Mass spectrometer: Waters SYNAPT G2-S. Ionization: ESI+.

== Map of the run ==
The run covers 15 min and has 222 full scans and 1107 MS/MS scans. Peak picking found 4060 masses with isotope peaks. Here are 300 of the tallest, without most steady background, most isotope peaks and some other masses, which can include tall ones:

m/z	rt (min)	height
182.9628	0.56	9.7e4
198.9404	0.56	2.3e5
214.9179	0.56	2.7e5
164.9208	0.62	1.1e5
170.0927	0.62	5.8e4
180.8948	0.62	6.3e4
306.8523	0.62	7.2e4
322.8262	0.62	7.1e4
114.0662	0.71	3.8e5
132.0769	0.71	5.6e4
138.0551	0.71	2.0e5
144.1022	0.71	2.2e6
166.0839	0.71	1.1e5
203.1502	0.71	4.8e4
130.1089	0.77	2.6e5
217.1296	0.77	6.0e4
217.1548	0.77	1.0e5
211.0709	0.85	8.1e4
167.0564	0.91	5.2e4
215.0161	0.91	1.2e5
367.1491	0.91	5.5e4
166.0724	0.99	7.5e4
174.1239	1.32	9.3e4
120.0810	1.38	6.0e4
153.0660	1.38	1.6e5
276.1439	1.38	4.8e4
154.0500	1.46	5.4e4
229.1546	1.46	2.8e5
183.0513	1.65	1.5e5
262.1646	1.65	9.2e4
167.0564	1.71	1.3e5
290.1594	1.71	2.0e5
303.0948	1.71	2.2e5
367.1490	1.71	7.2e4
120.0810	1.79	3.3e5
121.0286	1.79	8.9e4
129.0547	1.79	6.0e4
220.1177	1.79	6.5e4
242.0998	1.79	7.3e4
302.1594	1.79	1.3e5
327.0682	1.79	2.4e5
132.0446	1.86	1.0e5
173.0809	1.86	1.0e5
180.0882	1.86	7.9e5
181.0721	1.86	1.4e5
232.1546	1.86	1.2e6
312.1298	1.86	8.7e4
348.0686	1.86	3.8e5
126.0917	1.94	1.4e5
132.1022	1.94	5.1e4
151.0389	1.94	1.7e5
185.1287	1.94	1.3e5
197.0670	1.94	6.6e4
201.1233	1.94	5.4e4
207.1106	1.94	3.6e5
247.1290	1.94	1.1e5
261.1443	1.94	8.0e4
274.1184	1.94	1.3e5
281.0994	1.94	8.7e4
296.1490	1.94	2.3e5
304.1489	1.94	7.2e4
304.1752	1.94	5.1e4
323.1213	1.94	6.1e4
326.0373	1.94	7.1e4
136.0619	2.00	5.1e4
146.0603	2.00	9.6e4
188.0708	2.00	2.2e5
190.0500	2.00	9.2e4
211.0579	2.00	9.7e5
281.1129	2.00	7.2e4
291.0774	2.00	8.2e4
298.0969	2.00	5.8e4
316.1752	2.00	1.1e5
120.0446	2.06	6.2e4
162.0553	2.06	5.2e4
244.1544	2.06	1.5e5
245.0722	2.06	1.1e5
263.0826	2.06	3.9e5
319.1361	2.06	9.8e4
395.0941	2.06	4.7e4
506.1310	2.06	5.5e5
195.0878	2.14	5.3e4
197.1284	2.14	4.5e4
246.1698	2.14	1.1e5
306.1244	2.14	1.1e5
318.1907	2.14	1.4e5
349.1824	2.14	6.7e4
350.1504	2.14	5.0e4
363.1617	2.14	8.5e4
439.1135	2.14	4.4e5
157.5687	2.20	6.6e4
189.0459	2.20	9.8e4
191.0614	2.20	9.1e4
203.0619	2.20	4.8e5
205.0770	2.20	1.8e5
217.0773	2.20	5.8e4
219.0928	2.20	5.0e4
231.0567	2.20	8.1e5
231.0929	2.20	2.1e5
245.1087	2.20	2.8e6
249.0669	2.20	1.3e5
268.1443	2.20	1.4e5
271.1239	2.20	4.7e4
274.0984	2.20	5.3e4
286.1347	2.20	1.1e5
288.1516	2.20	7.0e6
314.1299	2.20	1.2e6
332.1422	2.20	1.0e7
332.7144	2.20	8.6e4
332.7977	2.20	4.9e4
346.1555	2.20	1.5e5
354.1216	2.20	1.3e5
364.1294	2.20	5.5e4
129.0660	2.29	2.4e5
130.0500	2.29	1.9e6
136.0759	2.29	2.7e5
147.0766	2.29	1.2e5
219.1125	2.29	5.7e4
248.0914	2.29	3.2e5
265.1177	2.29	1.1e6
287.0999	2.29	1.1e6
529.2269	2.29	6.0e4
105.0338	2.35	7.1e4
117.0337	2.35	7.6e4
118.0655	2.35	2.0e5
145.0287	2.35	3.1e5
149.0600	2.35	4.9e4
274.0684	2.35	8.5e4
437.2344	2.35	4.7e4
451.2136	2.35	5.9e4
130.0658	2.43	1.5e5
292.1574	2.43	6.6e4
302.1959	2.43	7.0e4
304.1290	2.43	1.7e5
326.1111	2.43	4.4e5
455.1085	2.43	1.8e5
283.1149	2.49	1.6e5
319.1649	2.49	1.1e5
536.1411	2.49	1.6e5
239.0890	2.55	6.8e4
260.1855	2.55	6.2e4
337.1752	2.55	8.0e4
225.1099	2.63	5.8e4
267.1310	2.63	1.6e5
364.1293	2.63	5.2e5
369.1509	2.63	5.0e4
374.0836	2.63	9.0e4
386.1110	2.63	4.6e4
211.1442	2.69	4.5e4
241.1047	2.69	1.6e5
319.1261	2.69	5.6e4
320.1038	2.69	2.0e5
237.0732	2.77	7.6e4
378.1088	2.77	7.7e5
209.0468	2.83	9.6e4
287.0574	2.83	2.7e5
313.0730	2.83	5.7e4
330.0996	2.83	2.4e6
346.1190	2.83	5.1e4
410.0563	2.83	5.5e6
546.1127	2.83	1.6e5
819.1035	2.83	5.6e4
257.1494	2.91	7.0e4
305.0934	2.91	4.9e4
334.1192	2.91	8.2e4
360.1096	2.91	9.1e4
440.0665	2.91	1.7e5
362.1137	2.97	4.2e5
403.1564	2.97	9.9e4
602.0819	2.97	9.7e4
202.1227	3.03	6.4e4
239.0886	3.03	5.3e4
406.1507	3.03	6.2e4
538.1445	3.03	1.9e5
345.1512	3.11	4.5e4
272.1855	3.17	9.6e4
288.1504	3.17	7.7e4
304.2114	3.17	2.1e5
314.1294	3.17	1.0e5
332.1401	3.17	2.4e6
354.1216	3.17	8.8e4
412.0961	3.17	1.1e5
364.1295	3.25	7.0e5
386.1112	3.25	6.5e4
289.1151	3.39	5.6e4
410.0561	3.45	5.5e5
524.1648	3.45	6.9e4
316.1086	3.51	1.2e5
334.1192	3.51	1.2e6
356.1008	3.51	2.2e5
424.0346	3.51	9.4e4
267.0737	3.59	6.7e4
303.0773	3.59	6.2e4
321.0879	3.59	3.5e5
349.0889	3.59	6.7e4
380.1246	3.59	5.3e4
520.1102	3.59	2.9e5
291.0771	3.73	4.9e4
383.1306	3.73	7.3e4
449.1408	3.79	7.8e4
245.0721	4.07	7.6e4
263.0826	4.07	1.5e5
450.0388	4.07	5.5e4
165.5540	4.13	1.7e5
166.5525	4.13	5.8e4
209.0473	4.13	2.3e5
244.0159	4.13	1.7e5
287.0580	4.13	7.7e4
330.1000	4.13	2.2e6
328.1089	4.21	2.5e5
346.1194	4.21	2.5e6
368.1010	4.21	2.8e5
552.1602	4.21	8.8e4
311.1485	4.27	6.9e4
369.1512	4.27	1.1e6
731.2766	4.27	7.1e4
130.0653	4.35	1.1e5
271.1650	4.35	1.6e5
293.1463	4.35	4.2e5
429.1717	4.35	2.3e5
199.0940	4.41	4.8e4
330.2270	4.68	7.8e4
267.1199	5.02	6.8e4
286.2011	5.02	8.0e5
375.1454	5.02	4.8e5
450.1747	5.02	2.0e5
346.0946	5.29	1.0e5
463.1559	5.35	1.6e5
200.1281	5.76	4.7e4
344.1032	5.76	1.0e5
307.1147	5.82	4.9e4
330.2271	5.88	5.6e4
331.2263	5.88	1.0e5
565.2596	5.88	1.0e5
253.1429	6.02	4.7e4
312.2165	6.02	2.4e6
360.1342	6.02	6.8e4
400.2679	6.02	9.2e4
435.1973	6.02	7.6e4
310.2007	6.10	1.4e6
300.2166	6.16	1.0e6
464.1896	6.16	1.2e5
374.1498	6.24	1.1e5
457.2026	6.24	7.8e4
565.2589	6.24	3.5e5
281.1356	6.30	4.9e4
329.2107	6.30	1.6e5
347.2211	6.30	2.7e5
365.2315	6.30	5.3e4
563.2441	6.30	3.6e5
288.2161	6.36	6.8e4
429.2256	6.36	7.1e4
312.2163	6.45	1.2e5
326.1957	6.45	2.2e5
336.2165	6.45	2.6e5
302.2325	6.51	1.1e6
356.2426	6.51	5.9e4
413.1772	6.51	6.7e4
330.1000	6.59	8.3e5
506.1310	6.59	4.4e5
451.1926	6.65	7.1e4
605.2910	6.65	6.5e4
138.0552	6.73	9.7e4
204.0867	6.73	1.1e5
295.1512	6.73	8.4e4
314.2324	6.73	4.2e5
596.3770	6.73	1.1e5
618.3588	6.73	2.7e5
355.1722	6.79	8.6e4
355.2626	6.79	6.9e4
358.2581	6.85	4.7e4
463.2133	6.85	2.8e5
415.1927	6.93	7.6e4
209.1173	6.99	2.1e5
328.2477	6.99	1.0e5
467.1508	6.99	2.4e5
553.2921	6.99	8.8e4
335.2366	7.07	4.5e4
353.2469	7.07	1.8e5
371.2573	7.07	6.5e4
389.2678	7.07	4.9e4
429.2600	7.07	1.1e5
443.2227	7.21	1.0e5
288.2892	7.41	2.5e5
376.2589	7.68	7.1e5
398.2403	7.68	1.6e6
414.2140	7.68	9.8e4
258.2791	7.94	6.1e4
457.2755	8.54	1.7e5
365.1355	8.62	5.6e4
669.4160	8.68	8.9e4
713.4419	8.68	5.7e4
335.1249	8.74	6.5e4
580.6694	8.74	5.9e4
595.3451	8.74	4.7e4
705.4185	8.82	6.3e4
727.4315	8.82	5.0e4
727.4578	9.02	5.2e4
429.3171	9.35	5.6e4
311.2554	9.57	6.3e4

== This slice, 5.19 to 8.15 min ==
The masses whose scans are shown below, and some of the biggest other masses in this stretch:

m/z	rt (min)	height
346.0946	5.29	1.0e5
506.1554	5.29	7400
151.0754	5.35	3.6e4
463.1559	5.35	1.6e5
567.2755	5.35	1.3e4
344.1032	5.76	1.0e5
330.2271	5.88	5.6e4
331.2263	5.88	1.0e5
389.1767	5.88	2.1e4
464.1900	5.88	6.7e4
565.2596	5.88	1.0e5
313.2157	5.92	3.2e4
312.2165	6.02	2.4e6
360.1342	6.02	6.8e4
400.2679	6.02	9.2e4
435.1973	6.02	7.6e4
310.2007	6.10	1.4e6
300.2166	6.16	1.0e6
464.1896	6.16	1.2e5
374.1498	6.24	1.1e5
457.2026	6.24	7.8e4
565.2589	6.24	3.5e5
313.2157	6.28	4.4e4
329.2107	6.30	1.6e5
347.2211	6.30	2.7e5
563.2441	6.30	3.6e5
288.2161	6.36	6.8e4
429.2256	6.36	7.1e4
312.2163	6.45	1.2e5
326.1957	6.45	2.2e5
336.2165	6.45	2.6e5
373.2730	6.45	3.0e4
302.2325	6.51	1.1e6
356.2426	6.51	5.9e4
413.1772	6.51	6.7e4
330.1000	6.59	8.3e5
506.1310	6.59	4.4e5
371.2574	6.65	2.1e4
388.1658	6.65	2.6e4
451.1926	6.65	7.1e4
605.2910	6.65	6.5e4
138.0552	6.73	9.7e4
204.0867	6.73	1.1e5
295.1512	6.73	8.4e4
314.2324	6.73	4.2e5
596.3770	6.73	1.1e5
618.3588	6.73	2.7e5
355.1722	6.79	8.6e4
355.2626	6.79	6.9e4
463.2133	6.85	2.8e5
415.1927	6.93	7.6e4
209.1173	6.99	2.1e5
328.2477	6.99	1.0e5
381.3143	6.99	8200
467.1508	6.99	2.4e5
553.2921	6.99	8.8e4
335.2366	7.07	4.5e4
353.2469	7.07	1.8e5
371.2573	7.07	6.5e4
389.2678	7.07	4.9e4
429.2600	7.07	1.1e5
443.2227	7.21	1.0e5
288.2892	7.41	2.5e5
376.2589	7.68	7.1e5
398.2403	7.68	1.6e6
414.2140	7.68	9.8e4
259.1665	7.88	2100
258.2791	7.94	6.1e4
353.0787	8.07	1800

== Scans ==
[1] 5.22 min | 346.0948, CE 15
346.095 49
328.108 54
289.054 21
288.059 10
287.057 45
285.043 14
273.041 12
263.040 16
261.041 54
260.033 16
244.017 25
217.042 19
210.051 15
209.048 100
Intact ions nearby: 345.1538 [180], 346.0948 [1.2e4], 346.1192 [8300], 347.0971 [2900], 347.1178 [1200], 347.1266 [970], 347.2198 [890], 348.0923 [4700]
C17H17ClN3O3+; most likely C17H16ClN3O3 as [M+H]+. No structure assigned. Estimated probability 0.80.
Peaks:
  209.048 C10H10ClN2O+ loss of C7H7NO2
  244.017 C13H7ClNO2+ loss of C4H10N2O
  261.041 C13H10ClN2O2+ loss of C4H7NO
  273.041 C14H10ClN2O2+ loss of C3H7NO
  285.043 C15H10ClN2O2+ loss of C2H7NO
  287.057 C15H12ClN2O2+ loss of C2H5NO
  346.095 C17H17ClN3O3+ (precursor)

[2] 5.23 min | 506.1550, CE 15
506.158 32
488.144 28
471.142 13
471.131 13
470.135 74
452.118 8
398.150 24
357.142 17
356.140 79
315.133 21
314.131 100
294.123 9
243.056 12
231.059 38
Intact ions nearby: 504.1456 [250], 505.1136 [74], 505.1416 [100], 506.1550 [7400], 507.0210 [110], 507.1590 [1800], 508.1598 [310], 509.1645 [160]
Precursor loses H2O to 488.144, 2 H2O to 470.135. Formula candidates: C24H23F3N3O6+, score 0.20.

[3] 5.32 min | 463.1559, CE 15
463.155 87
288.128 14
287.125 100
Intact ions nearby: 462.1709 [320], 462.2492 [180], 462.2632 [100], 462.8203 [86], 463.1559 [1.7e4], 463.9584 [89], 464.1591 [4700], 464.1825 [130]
C21H28NaO10+; most likely C21H28O10 as [M+Na]+. No structure assigned. Estimated probability 0.97.
Chance of each structure for C21H28O10 [M+Na]+:
  gamma-CEHC glucuronide, Cc1c(OC2OC(C(=O)O)C(O)C(O)C2O)cc2c(c1C)OC(C)(CCC(=O)O)CC2 (0.44)
  something else (0.56)
Peaks:
  287.125 C15H20NaO4+ loss of C6H8O6
  463.155 C21H28NaO10+ (precursor)

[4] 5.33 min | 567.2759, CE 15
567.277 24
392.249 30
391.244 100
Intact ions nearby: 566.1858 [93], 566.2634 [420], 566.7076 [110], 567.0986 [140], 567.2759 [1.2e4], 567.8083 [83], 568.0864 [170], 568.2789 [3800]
C27H44NaO11+; most likely C27H44O11 as [M+Na]+. No structure assigned. Estimated probability 0.90.
Peaks:
  391.244 C21H36NaO5+ loss of C6H8O6
  567.277 C27H44NaO11+ (precursor)

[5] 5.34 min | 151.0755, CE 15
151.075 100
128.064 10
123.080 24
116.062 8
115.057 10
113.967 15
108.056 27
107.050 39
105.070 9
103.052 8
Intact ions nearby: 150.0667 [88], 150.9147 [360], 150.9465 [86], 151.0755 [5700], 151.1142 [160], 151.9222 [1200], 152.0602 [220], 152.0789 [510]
Ion formula C9H11O2+; adduct and structure open. Estimated probability 0.97.
Peaks:
  105.070 C8H9+ loss of CH2O2
  107.050 C7H7O+ loss of C2H4O
  123.080 C8H11O+ loss of CO
  151.075 C9H11O2+ (precursor)

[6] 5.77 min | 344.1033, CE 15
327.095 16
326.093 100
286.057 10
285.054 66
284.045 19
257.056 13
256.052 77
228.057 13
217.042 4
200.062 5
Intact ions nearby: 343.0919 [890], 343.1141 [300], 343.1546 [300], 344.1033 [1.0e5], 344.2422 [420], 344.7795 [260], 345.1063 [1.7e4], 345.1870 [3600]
Precursor loses H2O to 326.093. Formula candidates: C17H15FN3O4+, score 0.74. If right, neutral C17H14FN3O4, [M+H]+. Under C17H15FN3O4+: assigned ions: 326.093 C17H13FN3O3+, 284.045 C14H7FN3O3+, 217.042 C11H6FN2O2+, 200.062 C11H7FN3+.

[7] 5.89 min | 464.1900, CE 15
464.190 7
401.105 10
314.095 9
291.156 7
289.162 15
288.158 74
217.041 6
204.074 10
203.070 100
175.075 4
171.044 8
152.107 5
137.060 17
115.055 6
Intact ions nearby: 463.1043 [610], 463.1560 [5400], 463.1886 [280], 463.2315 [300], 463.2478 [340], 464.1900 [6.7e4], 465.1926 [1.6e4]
C23H30NO9+; most likely C23H29NO9 as [M+H]+. No structure assigned. Estimated probability 0.94.
Chance of each structure for C23H29NO9 [M+H]+:
  COc1cc(C=CC=CC(=O)N2CCCCC2)ccc1OC1OC(C(=O)O)C(O)C(O)C1O (in silico) (0.21)
  COc1ccc(C=CC=CC(=O)N2CCCCC2)cc1OC1OC(C(=O)O)C(O)C(O)C1O (in silico) (0.03)
  something else (0.76)
Peaks:
  115.055 C9H7+
  137.060 C8H9O2+
  152.107 C9H14NO+
  171.044 C11H7O2+
  175.075 C11H11O2+
  203.070 C12H11O3+
  288.158 C17H22NO3+ loss of C6H8O6
  464.190 C23H30NO9+ (precursor)

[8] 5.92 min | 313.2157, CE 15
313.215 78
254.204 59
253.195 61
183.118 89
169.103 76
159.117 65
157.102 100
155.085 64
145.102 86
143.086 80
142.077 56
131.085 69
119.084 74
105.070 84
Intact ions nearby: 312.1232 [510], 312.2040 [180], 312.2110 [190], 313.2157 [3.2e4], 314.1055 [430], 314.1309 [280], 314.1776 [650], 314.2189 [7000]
Ion formula C21H29O2+; adduct and structure open. Estimated probability 1.00.
Peaks:
  105.070 C8H9+
  119.084 C9H11+ loss of C12H18O2
  131.085 C10H11+ loss of C11H18O2
  143.086 C11H11+ loss of C10H18O2
  145.102 C11H13+ loss of C10H16O2
  155.085 C12H11+ loss of C9H18O2
  157.102 C12H13+ loss of C9H16O2
  159.117 C12H15+ loss of C9H14O2
  183.118 C14H15+ loss of C7H14O2
  253.195 C19H25+ loss of C2H4O2
  313.215 C21H29O2+ (precursor)

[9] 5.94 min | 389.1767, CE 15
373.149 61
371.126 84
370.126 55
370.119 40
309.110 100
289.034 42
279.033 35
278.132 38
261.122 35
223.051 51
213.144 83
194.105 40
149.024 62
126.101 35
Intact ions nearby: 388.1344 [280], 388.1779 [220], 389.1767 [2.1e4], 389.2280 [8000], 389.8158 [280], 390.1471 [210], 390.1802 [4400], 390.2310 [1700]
Precursor loses C6H8O6 to 213.144.

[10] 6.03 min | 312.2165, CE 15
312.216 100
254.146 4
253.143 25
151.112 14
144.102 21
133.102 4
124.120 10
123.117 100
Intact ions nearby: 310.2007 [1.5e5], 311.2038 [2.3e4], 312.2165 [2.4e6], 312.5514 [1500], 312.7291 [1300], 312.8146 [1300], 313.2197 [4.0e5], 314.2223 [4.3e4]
Ion formula C17H30NO4+; adduct and structure open. Estimated probability 0.93.
Chance of each structure for C17H29NO4 [M+H]+:
  CC(C)=CCCC(C)=CC(=O)OC(CC(=O)[O-])C[N+](C)(C)C (0.23)
  something else (0.77)
Peaks:
  123.117 C9H15+ loss of C8H15NO4
  133.102 C10H13+ loss of C7H17NO4
  144.102 C7H14NO2+ loss of C10H16O2
  151.112 C10H15O+ loss of C7H15NO3
  253.143 C14H21O4+ loss of C3H9N
  312.216 C17H30NO4+ (precursor)

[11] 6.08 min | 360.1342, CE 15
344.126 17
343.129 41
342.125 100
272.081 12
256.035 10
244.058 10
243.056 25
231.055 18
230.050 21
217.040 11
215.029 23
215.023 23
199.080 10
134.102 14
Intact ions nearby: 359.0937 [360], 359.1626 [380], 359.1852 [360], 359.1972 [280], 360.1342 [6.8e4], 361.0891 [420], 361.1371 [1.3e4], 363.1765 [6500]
Precursor loses H2O to 342.125.

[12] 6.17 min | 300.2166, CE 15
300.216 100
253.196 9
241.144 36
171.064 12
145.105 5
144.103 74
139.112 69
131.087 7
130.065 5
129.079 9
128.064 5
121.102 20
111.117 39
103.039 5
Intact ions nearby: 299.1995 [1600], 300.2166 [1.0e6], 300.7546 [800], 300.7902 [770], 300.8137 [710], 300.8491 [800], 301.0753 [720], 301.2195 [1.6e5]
Ion formula C16H30NO4+; adduct and structure open. Estimated probability 1.00. Likely class: Fatty Acyls.
Peaks:
  103.039 C4H7O3+ loss of C12H23NO
  111.117 C8H15+ loss of C8H15NO4
  121.102 C9H13+ loss of C7H17NO4
  130.065 C9H8N+
  131.087 C10H11+
  139.112 C9H15O+ loss of C7H15NO3
  144.103 C7H14NO2+ loss of C9H16O2
  171.064 C8H11O4+ loss of C8H19N
  241.144 C13H21O4+ loss of C3H9N
  300.216 C16H30NO4+ (precursor)

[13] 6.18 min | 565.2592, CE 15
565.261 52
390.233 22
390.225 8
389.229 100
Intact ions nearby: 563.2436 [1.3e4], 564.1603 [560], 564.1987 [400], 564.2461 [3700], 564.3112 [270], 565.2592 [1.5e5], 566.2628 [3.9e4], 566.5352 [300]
C27H42NaO11+; most likely C27H42O11 as [M+Na]+. No structure assigned. Estimated probability 0.97. Likely class: Steroids and steroid derivatives.
Chance of each structure for C27H42O11 [M+Na]+:
  Cortolone-3-glucuronide, CC12CC(OC3OC(C(=O)O)C(O)C(O)C3O)CCC1CCC1C2C(=O)CC2(C)C1CCC2(O)C(O)CO (0.21)
  CC12CCC(O)CC1CCC1C2C(O)CC2(C)C1CCC2(O)C(=O)COC1OC(C(=O)O)C(O)C(O)C1O (0.11)
  CC12CCC(OC3OC(C(=O)O)C(O)C(O)C3O)CC1CCC1C2C(O)CC2(C)C1CCC2(O)C(=O)CO (0.08)
  CC12CC(=O)C(OC3OC(C(=O)O)C(O)C(O)C3O)CC1CCC1C2C(O)CC2(C)C1CCC2(O)CCO (0.05)
  something else (0.55)
Peaks:
  389.229 C21H34NaO5+ loss of C6H8O6
  565.261 C27H42NaO11+ (precursor)

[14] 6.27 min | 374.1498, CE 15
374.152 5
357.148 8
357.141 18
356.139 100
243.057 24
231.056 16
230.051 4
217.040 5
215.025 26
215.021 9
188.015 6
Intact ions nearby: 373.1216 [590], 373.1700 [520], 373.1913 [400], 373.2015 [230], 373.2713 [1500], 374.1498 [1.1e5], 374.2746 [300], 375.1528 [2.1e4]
Tentatively N-acetylciprofloxacin, CC(=O)N1CCN(c2cc3c(cc2F)c(=O)c(C(=O)O)cn3C2CC2)CC1 or a related isomer (C19H20FN3O4, [M+H]+). Estimated probability 0.51.
Chance of each structure for C19H20FN3O4 [M+H]+:
  N-acetylciprofloxacin, CC(=O)N1CCN(c2cc3c(cc2F)c(=O)c(C(=O)O)cn3C2CC2)CC1 (0.39)
  something else (0.61)
Peaks:
  217.040 C11H6FN2O2+ loss of C8H15NO2
  231.056 C12H8FN2O2+ loss of C7H13NO2
  356.139 C19H19FN3O3+ loss of H2O
  374.152 C19H21FN3O4+ (precursor)

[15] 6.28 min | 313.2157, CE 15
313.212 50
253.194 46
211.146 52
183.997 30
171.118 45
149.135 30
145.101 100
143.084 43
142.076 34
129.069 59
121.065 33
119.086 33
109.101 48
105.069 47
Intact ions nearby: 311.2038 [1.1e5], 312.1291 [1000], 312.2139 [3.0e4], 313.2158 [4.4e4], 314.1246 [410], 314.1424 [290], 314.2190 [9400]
Ion formula C21H29O2+; adduct and structure open. Estimated probability 0.98.
Peaks:
  105.069 C8H9+
  109.101 C8H13+
  119.086 C9H11+ loss of C12H18O2
  121.065 C8H9O+ loss of C13H20O
  129.069 C10H9+ loss of C11H20O2
  145.101 C11H13+ loss of C10H16O2
  171.118 C13H15+ loss of C8H14O2
  253.194 C19H25+ loss of C2H4O2

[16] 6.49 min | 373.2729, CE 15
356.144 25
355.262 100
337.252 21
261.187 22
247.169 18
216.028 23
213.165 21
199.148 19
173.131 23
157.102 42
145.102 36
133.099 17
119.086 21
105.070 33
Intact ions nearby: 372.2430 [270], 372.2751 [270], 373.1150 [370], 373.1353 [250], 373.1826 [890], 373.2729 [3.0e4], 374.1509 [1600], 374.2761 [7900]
Ion formula C24H37O3+; adduct and structure open. Estimated probability 1.00.
Peaks:
  105.070 C8H9+
  119.086 C9H11+
  145.102 C11H13+
  157.102 C12H13+
  173.131 C13H17+
  199.148 C15H19+ loss of C9H18O3
  213.165 C16H21+ loss of C8H16O3
  247.169 C16H23O2+ loss of C8H14O
  261.187 C17H25O2+ loss of C7H12O
  337.252 C24H33O+ loss of 2 H2O
  355.262 C24H35O2+ loss of H2O

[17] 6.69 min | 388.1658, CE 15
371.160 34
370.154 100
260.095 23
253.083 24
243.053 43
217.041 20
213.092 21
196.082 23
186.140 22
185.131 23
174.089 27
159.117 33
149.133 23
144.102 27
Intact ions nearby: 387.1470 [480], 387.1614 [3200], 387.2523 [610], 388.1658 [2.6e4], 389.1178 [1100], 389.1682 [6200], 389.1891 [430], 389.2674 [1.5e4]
Precursor loses H2O to 370.154. Fragments with one fitting formula: 159.117 C12H15+, 149.133 C11H17+.

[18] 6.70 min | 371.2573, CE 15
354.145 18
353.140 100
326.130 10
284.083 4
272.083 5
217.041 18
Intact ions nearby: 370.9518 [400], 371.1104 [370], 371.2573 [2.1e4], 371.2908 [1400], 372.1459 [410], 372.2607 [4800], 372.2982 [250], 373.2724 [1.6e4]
Ion formula probably C24H35O3+. A better scan would help confirm this. Some main peaks are unassigned, so the spectrum may be mixed.

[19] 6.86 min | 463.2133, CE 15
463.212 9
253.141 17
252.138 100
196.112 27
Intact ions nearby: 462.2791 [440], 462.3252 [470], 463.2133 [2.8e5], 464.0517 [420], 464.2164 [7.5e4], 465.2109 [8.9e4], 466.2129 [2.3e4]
desmethyl loperamide, CNC(=O)C(CCN1CCC(O)(c2ccc(Cl)cc2)CC1)(c1ccccc1)c1ccccc1; C28H31ClN2O2, [M+H]+. No standard was run. Estimated probability 0.99. Likely class: Benzene and substituted derivatives.
Chance of each structure for C28H31ClN2O2 [M+H]+:
  desmethyl loperamide, CNC(=O)C(CCN1CCC(O)(c2ccc(Cl)cc2)CC1)(c1ccccc1)c1ccccc1 (0.99)
  something else (0.01)
Peaks:
  196.112 C14H14N+
  252.138 C17H18NO+ (piece *CCC(C(=O)NC)(c1ccccc1)c1ccccc1)
  463.212 C28H32ClN2O2+ (precursor)

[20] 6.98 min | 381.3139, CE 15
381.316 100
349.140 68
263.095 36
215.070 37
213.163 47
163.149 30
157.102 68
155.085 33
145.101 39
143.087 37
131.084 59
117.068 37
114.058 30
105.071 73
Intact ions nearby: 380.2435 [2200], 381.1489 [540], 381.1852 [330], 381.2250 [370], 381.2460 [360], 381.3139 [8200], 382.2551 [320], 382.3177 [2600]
Fragments with one fitting formula: 163.149 C12H19+, 157.102 C12H13+, 145.101 C11H13+, 143.087 C11H11+, 105.071 C8H9+.

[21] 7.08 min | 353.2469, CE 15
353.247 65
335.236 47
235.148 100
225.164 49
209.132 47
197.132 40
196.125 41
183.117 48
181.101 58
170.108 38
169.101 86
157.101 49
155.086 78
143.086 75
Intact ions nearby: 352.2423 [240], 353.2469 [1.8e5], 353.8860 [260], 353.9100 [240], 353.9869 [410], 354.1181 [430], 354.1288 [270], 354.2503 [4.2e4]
Ion formula C24H33O2+; adduct and structure open. Estimated probability 0.99.
Peaks:
  143.086 C11H11+
  155.086 C12H11+ loss of C12H22O2
  157.101 C12H13+ loss of C12H20O2
  169.101 C13H13+ loss of C11H20O2
  181.101 C14H13+ loss of C10H20O2
  183.117 C14H15+ loss of C10H18O2
  197.132 C15H17+ loss of C9H16O2
  209.132 C16H17+ loss of C8H16O2
  225.164 C17H21+ loss of C7H12O2
  235.148 C18H19+ loss of C6H14O2
  335.236 C24H31O+ loss of H2O
  353.247 C24H33O2+ (precursor)

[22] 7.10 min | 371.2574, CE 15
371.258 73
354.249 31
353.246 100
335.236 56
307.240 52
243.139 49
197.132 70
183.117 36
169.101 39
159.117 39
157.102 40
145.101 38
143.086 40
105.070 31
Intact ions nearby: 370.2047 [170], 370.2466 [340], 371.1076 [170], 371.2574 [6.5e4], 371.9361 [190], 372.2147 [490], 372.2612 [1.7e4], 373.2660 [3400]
Ion formula C24H35O3+; adduct and structure open. Estimated probability 1.00.
Peaks:
  105.070 C8H9+
  143.086 C11H11+
  145.101 C11H13+
  157.102 C12H13+
  159.117 C12H15+
  169.101 C13H13+
  183.117 C14H15+ loss of C10H20O3
  197.132 C15H17+ loss of C9H18O3
  243.139 C16H19O2+ loss of C8H16O
  307.240 C23H31+ loss of CH2O2 + H2O
  335.236 C24H31O+ loss of 2 H2O
  353.246 C24H33O2+ loss of H2O
  371.258 C24H35O3+ (precursor)

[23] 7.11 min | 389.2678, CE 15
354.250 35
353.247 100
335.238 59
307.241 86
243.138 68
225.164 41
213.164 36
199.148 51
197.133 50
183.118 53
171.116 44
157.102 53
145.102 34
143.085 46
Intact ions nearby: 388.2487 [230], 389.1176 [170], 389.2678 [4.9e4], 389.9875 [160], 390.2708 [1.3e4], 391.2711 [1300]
Ion formula C24H37O4+; adduct and structure open. Estimated probability 1.00.
Peaks:
  143.085 C11H11+
  145.102 C11H13+
  157.102 C12H13+
  171.116 C13H15+
  183.118 C14H15+
  197.133 C15H17+ loss of C9H20O4
  199.148 C15H19+ loss of C9H18O4
  213.164 C16H21+ loss of C8H16O4
  225.164 C17H21+ loss of C7H16O4
  243.138 C16H19O2+ loss of C8H18O2
  307.241 C23H31+
  335.238 C24H31O+ loss of 3 H2O
  353.247 C24H33O2+ loss of 2 H2O

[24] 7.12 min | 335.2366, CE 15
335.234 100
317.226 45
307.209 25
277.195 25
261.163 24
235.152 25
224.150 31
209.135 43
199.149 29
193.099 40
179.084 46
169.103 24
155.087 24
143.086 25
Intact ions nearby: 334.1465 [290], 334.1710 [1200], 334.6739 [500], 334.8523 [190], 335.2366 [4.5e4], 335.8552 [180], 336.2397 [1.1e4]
Elutes with scan 21, whose fragments include this mass, so it may be a piece broken off in the ion source. Going by this scan only: Ion formula probably C24H31O+. Another ion of the same compound would help confirm this.

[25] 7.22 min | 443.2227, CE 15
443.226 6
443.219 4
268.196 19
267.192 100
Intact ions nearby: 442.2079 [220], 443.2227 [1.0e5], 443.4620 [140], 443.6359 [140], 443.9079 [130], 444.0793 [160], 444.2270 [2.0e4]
C20H36NaO9+; most likely C20H36O9 as [M+Na]+. No structure assigned. Estimated probability 0.90.
Peaks:
  267.192 C14H28NaO3+ loss of C6H8O6
  443.226 C20H36NaO9+ (precursor)

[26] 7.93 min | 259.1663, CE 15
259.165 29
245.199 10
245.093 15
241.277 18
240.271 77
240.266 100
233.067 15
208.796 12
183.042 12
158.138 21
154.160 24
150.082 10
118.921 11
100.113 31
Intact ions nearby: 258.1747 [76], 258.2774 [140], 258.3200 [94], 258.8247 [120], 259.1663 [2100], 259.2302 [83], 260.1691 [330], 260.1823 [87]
Fragments with one fitting formula: 154.160 C10H20N+, 100.113 C6H14N+.

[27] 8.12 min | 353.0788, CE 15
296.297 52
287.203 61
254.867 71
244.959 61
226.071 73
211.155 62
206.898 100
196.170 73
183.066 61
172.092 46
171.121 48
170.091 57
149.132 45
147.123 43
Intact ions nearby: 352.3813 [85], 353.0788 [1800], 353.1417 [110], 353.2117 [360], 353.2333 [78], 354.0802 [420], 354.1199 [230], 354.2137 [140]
Fragments with one fitting formula: 147.123 C5H15N4O+.

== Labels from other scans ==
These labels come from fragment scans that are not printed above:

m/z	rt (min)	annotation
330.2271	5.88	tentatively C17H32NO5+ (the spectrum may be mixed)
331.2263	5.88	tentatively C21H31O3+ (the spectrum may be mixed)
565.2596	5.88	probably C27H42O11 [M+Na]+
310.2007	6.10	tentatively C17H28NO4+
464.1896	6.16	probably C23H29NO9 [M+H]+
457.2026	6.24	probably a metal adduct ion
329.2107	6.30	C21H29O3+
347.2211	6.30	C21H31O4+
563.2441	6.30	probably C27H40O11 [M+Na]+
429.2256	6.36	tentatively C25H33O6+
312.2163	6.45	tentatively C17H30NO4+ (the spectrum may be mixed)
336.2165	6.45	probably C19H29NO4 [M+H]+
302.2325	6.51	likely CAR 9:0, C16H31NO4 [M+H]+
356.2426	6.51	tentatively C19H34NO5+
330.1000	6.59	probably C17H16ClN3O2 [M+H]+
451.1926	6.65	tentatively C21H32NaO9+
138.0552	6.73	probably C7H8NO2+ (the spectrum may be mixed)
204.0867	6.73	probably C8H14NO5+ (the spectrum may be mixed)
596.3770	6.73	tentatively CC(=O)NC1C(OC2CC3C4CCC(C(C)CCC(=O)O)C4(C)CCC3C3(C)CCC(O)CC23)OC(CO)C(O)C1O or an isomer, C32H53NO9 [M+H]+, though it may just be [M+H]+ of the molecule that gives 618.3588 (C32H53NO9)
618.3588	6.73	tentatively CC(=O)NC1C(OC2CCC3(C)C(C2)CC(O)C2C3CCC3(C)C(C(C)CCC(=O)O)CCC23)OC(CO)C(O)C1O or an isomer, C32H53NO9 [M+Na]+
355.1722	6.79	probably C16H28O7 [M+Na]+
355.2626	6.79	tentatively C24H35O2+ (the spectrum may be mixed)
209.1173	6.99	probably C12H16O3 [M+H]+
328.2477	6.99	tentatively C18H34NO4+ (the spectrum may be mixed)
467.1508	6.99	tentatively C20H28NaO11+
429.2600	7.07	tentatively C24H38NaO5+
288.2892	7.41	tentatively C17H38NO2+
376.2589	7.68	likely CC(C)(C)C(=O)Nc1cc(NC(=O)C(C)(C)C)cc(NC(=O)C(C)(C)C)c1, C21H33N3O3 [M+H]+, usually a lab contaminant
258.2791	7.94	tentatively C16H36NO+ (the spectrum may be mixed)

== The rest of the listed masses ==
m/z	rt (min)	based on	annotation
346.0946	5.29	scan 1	probably C17H16ClN3O3 [M+H]+
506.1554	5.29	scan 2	not assigned
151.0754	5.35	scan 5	C9H11O2+
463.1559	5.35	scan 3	probably C21H28O10 [M+Na]+
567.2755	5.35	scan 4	probably C27H44O11 [M+Na]+
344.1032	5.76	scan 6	not assigned
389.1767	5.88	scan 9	not assigned
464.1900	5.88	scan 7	probably C23H29NO9 [M+H]+
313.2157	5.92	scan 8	C21H29O2+
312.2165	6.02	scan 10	C17H30NO4+
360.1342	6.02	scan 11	not assigned
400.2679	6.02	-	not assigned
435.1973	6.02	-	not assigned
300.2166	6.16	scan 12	C16H30NO4+
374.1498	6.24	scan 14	tentatively N-acetylciprofloxacin or an isomer, C19H20FN3O4 [M+H]+
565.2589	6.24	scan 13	probably C27H42O11 [M+Na]+
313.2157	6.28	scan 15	C21H29O2+
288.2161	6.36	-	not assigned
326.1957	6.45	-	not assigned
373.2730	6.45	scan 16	C24H37O3+
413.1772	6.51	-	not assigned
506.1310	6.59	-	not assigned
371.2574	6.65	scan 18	tentatively C24H35O3+ (the spectrum may be mixed)
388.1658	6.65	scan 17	not assigned
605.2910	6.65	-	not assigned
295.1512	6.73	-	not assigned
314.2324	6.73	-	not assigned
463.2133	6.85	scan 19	desmethyl loperamide, C28H31ClN2O2 [M+H]+
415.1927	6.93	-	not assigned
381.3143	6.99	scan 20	not assigned
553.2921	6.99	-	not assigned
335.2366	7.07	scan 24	tentatively C24H31O+
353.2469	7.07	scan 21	C24H33O2+
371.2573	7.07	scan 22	C24H35O3+
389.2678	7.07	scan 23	C24H37O4+
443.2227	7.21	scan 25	probably C20H36O9 [M+Na]+
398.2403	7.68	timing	probably [M+Na]+ of the molecule that gives 376.2589 (C21H33N3O3), usually a lab contaminant
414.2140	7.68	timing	probably [M+K]+ of the molecule that gives 376.2589 (C21H33N3O3), usually a lab contaminant
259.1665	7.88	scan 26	not assigned
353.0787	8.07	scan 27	not assigned

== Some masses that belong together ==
- At 7.68 min, 3 masses probably come from one molecule, likely CC(C)(C)C(=O)Nc1cc(NC(=O)C(C)(C)C)cc(NC(=O)C(C)(C)C)c1 (C21H33N3O3), usually a lab contaminant: 376.2589 [M+H]+, 398.2403 [M+Na]+ and 414.2140 [M+K]+.